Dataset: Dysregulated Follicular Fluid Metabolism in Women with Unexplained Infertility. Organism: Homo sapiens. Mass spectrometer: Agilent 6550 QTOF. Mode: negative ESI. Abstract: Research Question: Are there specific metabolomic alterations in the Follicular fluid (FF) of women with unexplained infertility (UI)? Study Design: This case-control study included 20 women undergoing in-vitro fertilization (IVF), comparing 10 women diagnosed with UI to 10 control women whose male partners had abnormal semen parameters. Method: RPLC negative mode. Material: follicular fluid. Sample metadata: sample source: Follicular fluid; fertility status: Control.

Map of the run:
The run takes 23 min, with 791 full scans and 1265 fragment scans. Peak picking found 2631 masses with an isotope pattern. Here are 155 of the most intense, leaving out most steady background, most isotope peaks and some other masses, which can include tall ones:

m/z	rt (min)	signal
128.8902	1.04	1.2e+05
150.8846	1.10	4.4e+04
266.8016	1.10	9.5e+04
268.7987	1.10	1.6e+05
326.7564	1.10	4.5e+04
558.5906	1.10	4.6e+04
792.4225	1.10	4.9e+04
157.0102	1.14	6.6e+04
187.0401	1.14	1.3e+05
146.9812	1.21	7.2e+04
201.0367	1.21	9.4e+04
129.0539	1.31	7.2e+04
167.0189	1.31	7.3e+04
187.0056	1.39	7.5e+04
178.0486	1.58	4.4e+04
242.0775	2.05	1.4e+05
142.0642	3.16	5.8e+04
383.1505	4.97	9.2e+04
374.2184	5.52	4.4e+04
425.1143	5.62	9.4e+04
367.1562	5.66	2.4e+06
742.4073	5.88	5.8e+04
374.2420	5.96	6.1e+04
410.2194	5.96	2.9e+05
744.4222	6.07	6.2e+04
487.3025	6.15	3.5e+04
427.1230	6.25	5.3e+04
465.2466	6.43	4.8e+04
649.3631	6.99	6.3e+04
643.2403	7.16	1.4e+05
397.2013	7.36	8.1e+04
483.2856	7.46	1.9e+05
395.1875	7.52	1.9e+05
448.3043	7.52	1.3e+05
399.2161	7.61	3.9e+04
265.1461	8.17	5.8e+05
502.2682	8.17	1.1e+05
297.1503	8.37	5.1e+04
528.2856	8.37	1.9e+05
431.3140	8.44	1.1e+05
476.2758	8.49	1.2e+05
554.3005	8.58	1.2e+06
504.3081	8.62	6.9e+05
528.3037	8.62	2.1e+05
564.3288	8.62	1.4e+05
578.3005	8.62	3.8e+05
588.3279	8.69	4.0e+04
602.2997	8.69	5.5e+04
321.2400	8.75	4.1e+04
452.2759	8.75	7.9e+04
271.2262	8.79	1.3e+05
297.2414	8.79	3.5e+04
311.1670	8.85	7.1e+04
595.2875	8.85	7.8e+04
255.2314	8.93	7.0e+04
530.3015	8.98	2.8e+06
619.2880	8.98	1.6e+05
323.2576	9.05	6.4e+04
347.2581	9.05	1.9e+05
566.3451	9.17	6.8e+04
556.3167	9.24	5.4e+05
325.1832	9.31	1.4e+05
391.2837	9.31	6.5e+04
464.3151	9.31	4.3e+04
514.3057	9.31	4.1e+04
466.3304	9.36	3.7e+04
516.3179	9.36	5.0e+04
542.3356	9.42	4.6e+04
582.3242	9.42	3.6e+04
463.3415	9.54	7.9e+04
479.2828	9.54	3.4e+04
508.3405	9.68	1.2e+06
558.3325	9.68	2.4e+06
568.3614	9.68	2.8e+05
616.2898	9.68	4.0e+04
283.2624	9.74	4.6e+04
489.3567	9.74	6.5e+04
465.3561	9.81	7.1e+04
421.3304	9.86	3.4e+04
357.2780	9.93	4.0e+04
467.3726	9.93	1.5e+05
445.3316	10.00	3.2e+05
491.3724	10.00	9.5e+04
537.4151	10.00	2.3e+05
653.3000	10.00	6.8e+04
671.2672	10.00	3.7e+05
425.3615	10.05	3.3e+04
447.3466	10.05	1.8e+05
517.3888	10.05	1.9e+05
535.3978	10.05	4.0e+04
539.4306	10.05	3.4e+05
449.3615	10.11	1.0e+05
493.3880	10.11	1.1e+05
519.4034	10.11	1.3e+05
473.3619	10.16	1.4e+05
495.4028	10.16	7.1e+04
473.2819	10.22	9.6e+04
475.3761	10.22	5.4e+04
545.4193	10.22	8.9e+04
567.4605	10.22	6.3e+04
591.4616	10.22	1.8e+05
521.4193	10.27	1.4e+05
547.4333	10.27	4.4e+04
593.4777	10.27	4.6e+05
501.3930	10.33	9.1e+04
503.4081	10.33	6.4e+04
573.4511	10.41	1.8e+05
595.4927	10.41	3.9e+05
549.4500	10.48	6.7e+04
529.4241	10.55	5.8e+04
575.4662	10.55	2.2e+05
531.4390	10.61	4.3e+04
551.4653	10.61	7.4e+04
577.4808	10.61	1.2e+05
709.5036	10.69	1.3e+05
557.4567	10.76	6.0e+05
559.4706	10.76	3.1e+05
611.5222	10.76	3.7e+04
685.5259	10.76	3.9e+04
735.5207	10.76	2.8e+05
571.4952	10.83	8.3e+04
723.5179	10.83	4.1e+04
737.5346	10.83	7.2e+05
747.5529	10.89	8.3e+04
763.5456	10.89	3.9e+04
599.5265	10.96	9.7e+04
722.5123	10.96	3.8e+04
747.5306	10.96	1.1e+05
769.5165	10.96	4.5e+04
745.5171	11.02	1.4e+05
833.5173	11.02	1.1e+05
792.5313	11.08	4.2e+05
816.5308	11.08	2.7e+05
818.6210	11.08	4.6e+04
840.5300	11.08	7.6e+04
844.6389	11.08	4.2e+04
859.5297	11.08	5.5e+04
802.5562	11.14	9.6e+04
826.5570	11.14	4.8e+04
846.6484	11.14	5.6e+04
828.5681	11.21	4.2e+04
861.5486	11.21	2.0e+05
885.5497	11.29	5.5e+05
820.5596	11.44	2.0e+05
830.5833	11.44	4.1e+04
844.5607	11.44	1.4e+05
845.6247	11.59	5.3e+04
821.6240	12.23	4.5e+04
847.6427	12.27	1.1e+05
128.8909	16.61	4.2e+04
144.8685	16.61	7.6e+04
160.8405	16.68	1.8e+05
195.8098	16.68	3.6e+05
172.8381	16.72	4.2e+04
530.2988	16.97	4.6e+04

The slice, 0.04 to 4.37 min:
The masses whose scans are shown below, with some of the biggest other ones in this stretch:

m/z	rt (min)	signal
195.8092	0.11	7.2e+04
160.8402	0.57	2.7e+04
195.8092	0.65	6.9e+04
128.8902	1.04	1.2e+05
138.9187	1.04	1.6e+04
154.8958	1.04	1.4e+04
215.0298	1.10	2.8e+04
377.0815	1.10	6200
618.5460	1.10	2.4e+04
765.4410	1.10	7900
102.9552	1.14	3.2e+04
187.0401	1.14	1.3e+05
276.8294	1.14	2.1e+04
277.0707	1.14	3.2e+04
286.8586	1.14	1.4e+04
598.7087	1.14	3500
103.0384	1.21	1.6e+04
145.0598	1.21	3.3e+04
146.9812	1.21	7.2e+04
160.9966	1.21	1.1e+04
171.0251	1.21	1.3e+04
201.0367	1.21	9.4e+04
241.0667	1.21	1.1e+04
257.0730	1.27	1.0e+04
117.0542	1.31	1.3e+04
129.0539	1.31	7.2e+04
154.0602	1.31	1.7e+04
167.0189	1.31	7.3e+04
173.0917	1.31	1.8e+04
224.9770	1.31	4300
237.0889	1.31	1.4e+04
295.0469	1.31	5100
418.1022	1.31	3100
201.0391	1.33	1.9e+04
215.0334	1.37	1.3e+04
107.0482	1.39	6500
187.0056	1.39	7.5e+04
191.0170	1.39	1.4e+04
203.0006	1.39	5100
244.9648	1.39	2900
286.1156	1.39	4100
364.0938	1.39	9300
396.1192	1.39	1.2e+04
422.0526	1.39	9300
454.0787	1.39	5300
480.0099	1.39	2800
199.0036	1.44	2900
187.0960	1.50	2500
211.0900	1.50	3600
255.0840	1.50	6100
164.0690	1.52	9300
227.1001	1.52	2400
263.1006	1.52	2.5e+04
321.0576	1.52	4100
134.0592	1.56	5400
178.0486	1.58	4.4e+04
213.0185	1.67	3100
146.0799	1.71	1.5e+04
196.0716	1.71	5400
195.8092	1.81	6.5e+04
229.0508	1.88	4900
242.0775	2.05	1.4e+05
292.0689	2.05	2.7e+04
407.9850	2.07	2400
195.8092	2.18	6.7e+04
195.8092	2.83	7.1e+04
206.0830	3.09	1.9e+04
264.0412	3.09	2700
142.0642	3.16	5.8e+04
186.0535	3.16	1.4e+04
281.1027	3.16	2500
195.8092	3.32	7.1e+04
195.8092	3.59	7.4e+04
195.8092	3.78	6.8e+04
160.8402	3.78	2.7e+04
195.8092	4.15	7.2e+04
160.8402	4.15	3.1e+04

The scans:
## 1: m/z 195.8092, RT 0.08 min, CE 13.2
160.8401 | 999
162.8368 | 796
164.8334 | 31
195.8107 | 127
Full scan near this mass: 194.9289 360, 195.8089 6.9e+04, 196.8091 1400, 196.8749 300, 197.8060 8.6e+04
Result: Likely inorganic or metal-containing ion. Estimated probability 0.80.

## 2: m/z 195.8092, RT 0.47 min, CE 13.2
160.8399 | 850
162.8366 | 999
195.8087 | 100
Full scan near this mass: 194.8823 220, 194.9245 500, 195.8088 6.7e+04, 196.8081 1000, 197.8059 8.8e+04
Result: Likely inorganic or metal-containing ion. Estimated probability 0.80.

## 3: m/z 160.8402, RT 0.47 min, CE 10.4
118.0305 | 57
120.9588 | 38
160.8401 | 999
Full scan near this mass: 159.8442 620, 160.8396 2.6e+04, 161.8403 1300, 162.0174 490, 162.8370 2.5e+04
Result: Likely inorganic or metal-containing ion. This scan alone may not settle the call. Estimated probability 0.78.

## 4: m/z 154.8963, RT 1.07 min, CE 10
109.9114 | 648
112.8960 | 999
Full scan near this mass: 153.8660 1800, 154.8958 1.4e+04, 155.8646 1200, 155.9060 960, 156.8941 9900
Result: Likely inorganic or metal-containing ion. This scan alone may not settle the call. Estimated probability 0.77.

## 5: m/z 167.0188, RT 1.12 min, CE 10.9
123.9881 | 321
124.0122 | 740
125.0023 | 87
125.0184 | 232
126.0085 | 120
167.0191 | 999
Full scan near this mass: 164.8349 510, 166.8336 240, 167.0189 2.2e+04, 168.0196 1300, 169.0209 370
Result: Mass differences fit HNCO to 124.0122. Tentative composition C5H3N4O3-. This scan alone may not settle the call.

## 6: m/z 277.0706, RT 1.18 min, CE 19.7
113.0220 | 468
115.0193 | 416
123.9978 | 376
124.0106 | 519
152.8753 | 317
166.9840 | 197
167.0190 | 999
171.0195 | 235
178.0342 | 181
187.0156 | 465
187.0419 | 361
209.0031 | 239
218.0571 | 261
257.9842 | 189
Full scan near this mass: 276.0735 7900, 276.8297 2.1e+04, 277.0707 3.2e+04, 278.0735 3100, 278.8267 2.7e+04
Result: Mass differences fit C6H10O5 to 115.0193.

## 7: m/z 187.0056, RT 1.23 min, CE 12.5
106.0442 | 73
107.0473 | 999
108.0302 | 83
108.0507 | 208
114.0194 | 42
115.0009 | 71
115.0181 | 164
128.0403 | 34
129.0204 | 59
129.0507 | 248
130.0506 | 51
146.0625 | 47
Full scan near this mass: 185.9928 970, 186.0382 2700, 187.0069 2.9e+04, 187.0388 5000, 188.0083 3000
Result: Ion formula C7H7O4S-; adduct and structure open. This scan alone may not settle the call. Much of the strong signal is not assigned to this ion.

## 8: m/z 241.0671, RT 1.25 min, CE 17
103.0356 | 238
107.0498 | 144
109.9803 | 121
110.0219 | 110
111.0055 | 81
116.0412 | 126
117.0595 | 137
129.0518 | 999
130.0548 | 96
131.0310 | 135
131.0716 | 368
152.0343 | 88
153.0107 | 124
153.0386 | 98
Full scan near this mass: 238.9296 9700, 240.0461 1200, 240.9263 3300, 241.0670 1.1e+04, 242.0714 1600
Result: Unassigned.

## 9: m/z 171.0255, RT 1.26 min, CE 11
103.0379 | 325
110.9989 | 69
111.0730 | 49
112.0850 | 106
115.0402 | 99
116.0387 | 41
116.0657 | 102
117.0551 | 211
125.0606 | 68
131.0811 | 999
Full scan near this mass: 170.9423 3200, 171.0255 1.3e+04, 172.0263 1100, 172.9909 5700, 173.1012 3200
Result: Unassigned.

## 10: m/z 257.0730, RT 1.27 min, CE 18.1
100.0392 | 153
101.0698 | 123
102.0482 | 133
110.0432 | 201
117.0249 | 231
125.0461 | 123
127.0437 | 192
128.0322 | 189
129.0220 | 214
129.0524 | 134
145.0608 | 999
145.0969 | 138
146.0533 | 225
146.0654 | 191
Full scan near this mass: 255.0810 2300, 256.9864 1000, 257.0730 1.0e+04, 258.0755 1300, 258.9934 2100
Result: Mass differences fit C5H7NO3 to 128.0322. Small ions: 145.0969 C6H13N2O2-, 145.0608 C5H9N2O3-, 100.0392 C4H6NO2-.

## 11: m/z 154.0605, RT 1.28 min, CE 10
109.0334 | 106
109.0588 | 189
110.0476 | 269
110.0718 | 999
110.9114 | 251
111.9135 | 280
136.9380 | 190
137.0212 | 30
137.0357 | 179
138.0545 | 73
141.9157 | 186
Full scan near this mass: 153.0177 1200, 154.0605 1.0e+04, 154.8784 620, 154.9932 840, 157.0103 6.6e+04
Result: Mass differences fit CO2 to 110.0718. Candidate ion formulas, none certain: C6H8N3O2- 0.83. The first would be C6H9N3O2 as [M-H]-.

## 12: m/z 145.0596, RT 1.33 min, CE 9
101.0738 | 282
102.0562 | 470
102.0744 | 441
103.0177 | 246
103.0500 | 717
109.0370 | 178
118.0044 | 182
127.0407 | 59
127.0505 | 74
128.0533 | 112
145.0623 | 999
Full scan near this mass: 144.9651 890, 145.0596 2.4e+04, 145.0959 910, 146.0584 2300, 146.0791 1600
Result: Mass differences fit C2H2O to 103.0500. Small ions: 103.0500 C3H7N2O2-.

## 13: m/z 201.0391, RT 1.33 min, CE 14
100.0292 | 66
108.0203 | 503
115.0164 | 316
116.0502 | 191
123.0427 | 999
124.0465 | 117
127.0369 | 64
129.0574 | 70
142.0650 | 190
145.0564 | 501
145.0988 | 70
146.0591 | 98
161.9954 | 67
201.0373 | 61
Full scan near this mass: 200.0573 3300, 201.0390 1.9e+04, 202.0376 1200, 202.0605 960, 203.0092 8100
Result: Tentative composition C8H9O6-. Much of the strong signal is not assigned to this ion.

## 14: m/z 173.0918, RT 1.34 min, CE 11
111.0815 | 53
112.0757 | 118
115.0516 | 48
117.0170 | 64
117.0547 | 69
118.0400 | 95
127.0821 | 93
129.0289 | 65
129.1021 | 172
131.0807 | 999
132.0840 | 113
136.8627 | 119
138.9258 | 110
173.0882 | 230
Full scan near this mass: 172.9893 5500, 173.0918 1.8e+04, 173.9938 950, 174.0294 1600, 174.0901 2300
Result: Mass differences fit C2H2O to 131.0807, CO2 to 129.1021. Assigned ions: 131.0807 C5H11N2O2-, 129.1021 C6H13N2O-, 129.0289 C4H5N2O3-, 117.0547 C5H9O3-, 112.0757 C6H10NO-. Tentatively N-Alpha-Acetyl-Ornithine, CC(=O)NC(CCCN)C(=O)O (C7H14N2O3, [M-H]-). Estimated probability 0.57.
Possible structures for C7H14N2O3 [M-H]- (probability): N-Alpha-Acetyl-Ornithine, CC(=O)NC(CCCN)C(=O)O (57%); none of these (43%)

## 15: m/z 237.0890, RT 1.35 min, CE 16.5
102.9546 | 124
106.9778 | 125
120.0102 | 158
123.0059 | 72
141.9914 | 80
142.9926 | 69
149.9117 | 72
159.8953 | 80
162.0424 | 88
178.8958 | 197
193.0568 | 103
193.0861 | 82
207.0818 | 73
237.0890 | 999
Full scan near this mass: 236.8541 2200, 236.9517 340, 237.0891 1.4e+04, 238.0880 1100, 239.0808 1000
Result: Tentative composition C8H17N2O4S-. This scan alone may not settle the call.

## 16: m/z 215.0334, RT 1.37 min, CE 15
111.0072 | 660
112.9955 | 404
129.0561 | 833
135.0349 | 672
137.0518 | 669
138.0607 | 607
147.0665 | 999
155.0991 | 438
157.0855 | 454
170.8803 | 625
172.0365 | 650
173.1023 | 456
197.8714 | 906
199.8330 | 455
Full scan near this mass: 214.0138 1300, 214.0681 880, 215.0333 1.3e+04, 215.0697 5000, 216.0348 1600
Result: Tentative composition C12H7O4-. Much of the strong signal is not assigned to this ion.

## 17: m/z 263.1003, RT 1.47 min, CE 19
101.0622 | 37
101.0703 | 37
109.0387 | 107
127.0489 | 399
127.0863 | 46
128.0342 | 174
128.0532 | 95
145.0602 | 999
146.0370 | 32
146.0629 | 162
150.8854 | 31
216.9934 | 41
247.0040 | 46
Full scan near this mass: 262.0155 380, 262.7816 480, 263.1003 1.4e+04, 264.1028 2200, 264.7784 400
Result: Peaks explained: 145.0602 C5H9N2O3-, 128.0342 C5H6NO3-, 127.0863 C6H11N2O-. C13H16N2O4, seen as [M-H]-; assigned to Phenylacetylglutamine, NC(=O)CCC(NC(=O)Cc1ccccc1)C(=O)O. Estimated probability 0.95. Class: Carboxylic acids and derivatives.
Possible structures for C13H16N2O4 [M-H]- (probability): Phenylacetylglutamine, NC(=O)CCC(NC(=O)Cc1ccccc1)C(=O)O (95%); none of these (5%)

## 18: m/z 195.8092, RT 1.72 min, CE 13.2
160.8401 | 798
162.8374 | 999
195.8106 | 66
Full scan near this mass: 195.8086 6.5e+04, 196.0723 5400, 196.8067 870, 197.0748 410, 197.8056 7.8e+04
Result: Likely inorganic or metal-containing ion. Estimated probability 0.80.

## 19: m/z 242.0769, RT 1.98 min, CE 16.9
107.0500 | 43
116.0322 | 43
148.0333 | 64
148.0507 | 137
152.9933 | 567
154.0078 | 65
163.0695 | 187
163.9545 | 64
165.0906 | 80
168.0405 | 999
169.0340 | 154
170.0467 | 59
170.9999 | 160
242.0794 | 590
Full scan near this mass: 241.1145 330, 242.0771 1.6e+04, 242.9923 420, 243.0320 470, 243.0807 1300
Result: Candidate ion formulas, none certain: C9H12N3O5- 0.36.

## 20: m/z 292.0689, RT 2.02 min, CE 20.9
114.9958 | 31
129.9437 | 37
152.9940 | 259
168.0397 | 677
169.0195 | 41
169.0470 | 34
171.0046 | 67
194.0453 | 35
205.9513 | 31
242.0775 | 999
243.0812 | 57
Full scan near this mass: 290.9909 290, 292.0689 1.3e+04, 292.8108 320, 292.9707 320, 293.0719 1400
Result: Small ions: 168.0397 C6H6N3O3-. Candidate ion formulas, none certain: C10H15ClN3O5- 0.09.

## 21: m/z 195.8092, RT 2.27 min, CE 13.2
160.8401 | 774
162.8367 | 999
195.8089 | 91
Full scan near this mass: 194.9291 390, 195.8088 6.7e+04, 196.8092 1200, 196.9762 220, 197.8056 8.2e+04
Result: Likely inorganic or metal-containing ion. Estimated probability 0.80.

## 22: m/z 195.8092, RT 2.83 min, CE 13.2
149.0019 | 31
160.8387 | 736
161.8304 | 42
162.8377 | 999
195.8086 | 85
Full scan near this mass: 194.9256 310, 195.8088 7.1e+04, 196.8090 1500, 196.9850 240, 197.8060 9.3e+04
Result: Likely inorganic or metal-containing ion. This scan alone may not settle the call. Estimated probability 0.77.

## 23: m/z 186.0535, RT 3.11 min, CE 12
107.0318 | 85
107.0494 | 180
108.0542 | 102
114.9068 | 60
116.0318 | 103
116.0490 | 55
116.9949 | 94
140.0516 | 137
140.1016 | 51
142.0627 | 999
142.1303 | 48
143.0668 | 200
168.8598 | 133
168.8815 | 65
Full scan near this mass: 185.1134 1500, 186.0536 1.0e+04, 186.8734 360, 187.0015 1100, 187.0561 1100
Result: Mass differences fit CO2 to 142.0627. Ion formula C11H8NO2-; adduct and structure open. This scan alone may not settle the call.

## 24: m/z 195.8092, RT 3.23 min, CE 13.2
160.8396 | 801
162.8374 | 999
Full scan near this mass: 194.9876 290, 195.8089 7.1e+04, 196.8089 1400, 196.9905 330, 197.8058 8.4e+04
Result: Likely inorganic or metal-containing ion. Estimated probability 0.80.

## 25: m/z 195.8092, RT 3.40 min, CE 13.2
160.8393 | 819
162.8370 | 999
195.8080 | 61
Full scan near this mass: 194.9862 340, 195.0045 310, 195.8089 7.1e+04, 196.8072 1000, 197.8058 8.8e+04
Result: Likely inorganic or metal-containing ion. Estimated probability 0.80.

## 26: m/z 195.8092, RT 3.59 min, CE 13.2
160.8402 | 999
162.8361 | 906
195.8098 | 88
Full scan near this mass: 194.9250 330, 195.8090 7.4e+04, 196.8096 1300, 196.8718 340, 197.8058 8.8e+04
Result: Likely inorganic or metal-containing ion. Estimated probability 0.80.

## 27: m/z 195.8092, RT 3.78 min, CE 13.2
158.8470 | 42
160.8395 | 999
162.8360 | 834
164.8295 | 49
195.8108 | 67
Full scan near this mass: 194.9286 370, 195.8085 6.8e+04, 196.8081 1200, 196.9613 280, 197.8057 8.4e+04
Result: Likely inorganic or metal-containing ion. Estimated probability 0.80.

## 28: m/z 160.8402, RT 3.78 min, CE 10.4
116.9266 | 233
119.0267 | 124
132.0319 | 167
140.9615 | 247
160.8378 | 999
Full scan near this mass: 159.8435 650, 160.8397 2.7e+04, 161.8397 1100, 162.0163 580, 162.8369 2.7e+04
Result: Likely inorganic or metal-containing ion. This scan alone may not settle the call. Estimated probability 0.71.

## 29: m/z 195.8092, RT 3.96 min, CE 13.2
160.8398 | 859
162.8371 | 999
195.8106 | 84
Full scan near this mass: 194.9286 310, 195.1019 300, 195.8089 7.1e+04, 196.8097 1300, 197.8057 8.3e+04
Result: Likely inorganic or metal-containing ion. Estimated probability 0.80.

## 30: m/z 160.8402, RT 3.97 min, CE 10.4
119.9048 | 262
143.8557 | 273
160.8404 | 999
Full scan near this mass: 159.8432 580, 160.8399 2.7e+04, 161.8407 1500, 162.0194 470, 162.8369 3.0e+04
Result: Likely inorganic or metal-containing ion. This scan alone may not settle the call. Estimated probability 0.77.

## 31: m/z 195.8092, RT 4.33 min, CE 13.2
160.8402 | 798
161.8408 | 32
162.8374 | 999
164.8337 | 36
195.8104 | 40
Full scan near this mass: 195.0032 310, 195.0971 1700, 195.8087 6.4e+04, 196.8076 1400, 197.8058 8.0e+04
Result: Likely inorganic or metal-containing ion. Estimated probability 0.80.

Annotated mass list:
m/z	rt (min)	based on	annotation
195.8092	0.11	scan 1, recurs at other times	probably an inorganic or metal-containing ion (perhaps background, or a peak's tail)
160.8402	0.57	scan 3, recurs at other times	probably an inorganic or metal-containing ion (perhaps background, or a peak's tail)
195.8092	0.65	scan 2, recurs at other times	probably an inorganic or metal-containing ion (perhaps background, or a peak's tail)
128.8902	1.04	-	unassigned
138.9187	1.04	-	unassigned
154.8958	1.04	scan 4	probably an inorganic or metal-containing ion
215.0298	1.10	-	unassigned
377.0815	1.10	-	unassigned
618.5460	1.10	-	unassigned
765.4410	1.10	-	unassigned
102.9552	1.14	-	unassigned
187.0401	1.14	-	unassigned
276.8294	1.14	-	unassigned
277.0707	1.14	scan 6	unassigned
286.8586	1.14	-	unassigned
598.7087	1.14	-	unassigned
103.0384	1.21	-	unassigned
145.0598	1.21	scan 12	unassigned
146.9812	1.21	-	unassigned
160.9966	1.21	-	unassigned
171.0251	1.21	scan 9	unassigned
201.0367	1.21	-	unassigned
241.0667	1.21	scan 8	unassigned
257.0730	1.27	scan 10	unassigned
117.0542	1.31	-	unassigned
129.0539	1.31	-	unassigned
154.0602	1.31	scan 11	unassigned
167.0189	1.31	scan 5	tentatively C5H3N4O3-
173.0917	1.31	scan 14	tentatively N-Alpha-Acetyl-Ornithine, C7H14N2O3 [M-H]-
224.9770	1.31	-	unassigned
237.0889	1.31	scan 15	tentatively C8H17N2O4S-
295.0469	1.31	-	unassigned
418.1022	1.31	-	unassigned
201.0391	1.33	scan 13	tentatively C8H9O6- (the spectrum may be mixed)
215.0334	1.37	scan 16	tentatively C12H7O4- (the spectrum may be mixed)
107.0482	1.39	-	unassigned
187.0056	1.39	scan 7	probably C7H7O4S- (the spectrum may be mixed)
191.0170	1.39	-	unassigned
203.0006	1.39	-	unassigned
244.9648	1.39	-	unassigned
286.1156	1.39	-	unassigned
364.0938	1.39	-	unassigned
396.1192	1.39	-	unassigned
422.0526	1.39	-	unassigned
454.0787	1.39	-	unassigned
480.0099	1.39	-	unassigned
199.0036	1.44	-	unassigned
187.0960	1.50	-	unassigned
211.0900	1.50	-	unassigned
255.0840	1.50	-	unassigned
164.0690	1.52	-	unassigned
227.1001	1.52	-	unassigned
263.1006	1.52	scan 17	Phenylacetylglutamine, C13H16N2O4 [M-H]-
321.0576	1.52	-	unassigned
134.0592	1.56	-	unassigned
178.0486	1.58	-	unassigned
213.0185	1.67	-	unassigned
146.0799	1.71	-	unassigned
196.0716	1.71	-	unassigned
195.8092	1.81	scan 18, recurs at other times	probably an inorganic or metal-containing ion (perhaps background, or a peak's tail)
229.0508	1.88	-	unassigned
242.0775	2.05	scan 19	unassigned
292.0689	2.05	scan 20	unassigned
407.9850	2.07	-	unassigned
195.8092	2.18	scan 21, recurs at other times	probably an inorganic or metal-containing ion (perhaps background, or a peak's tail)
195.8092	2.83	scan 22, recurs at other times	probably an inorganic or metal-containing ion (perhaps background, or a peak's tail)
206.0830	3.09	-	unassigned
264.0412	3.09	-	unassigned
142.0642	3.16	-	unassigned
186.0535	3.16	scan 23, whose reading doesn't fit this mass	unassigned
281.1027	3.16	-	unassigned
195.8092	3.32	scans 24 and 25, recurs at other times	probably an inorganic or metal-containing ion (perhaps background, or a peak's tail)
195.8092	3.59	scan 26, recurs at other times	probably an inorganic or metal-containing ion (perhaps background, or a peak's tail)
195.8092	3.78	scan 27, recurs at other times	probably an inorganic or metal-containing ion (perhaps background, or a peak's tail)
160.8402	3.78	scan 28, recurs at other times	probably an inorganic or metal-containing ion (perhaps background, or a peak's tail)
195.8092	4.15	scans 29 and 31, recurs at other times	probably an inorganic or metal-containing ion (perhaps background, or a peak's tail)
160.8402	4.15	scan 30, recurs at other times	probably an inorganic or metal-containing ion (perhaps background, or a peak's tail)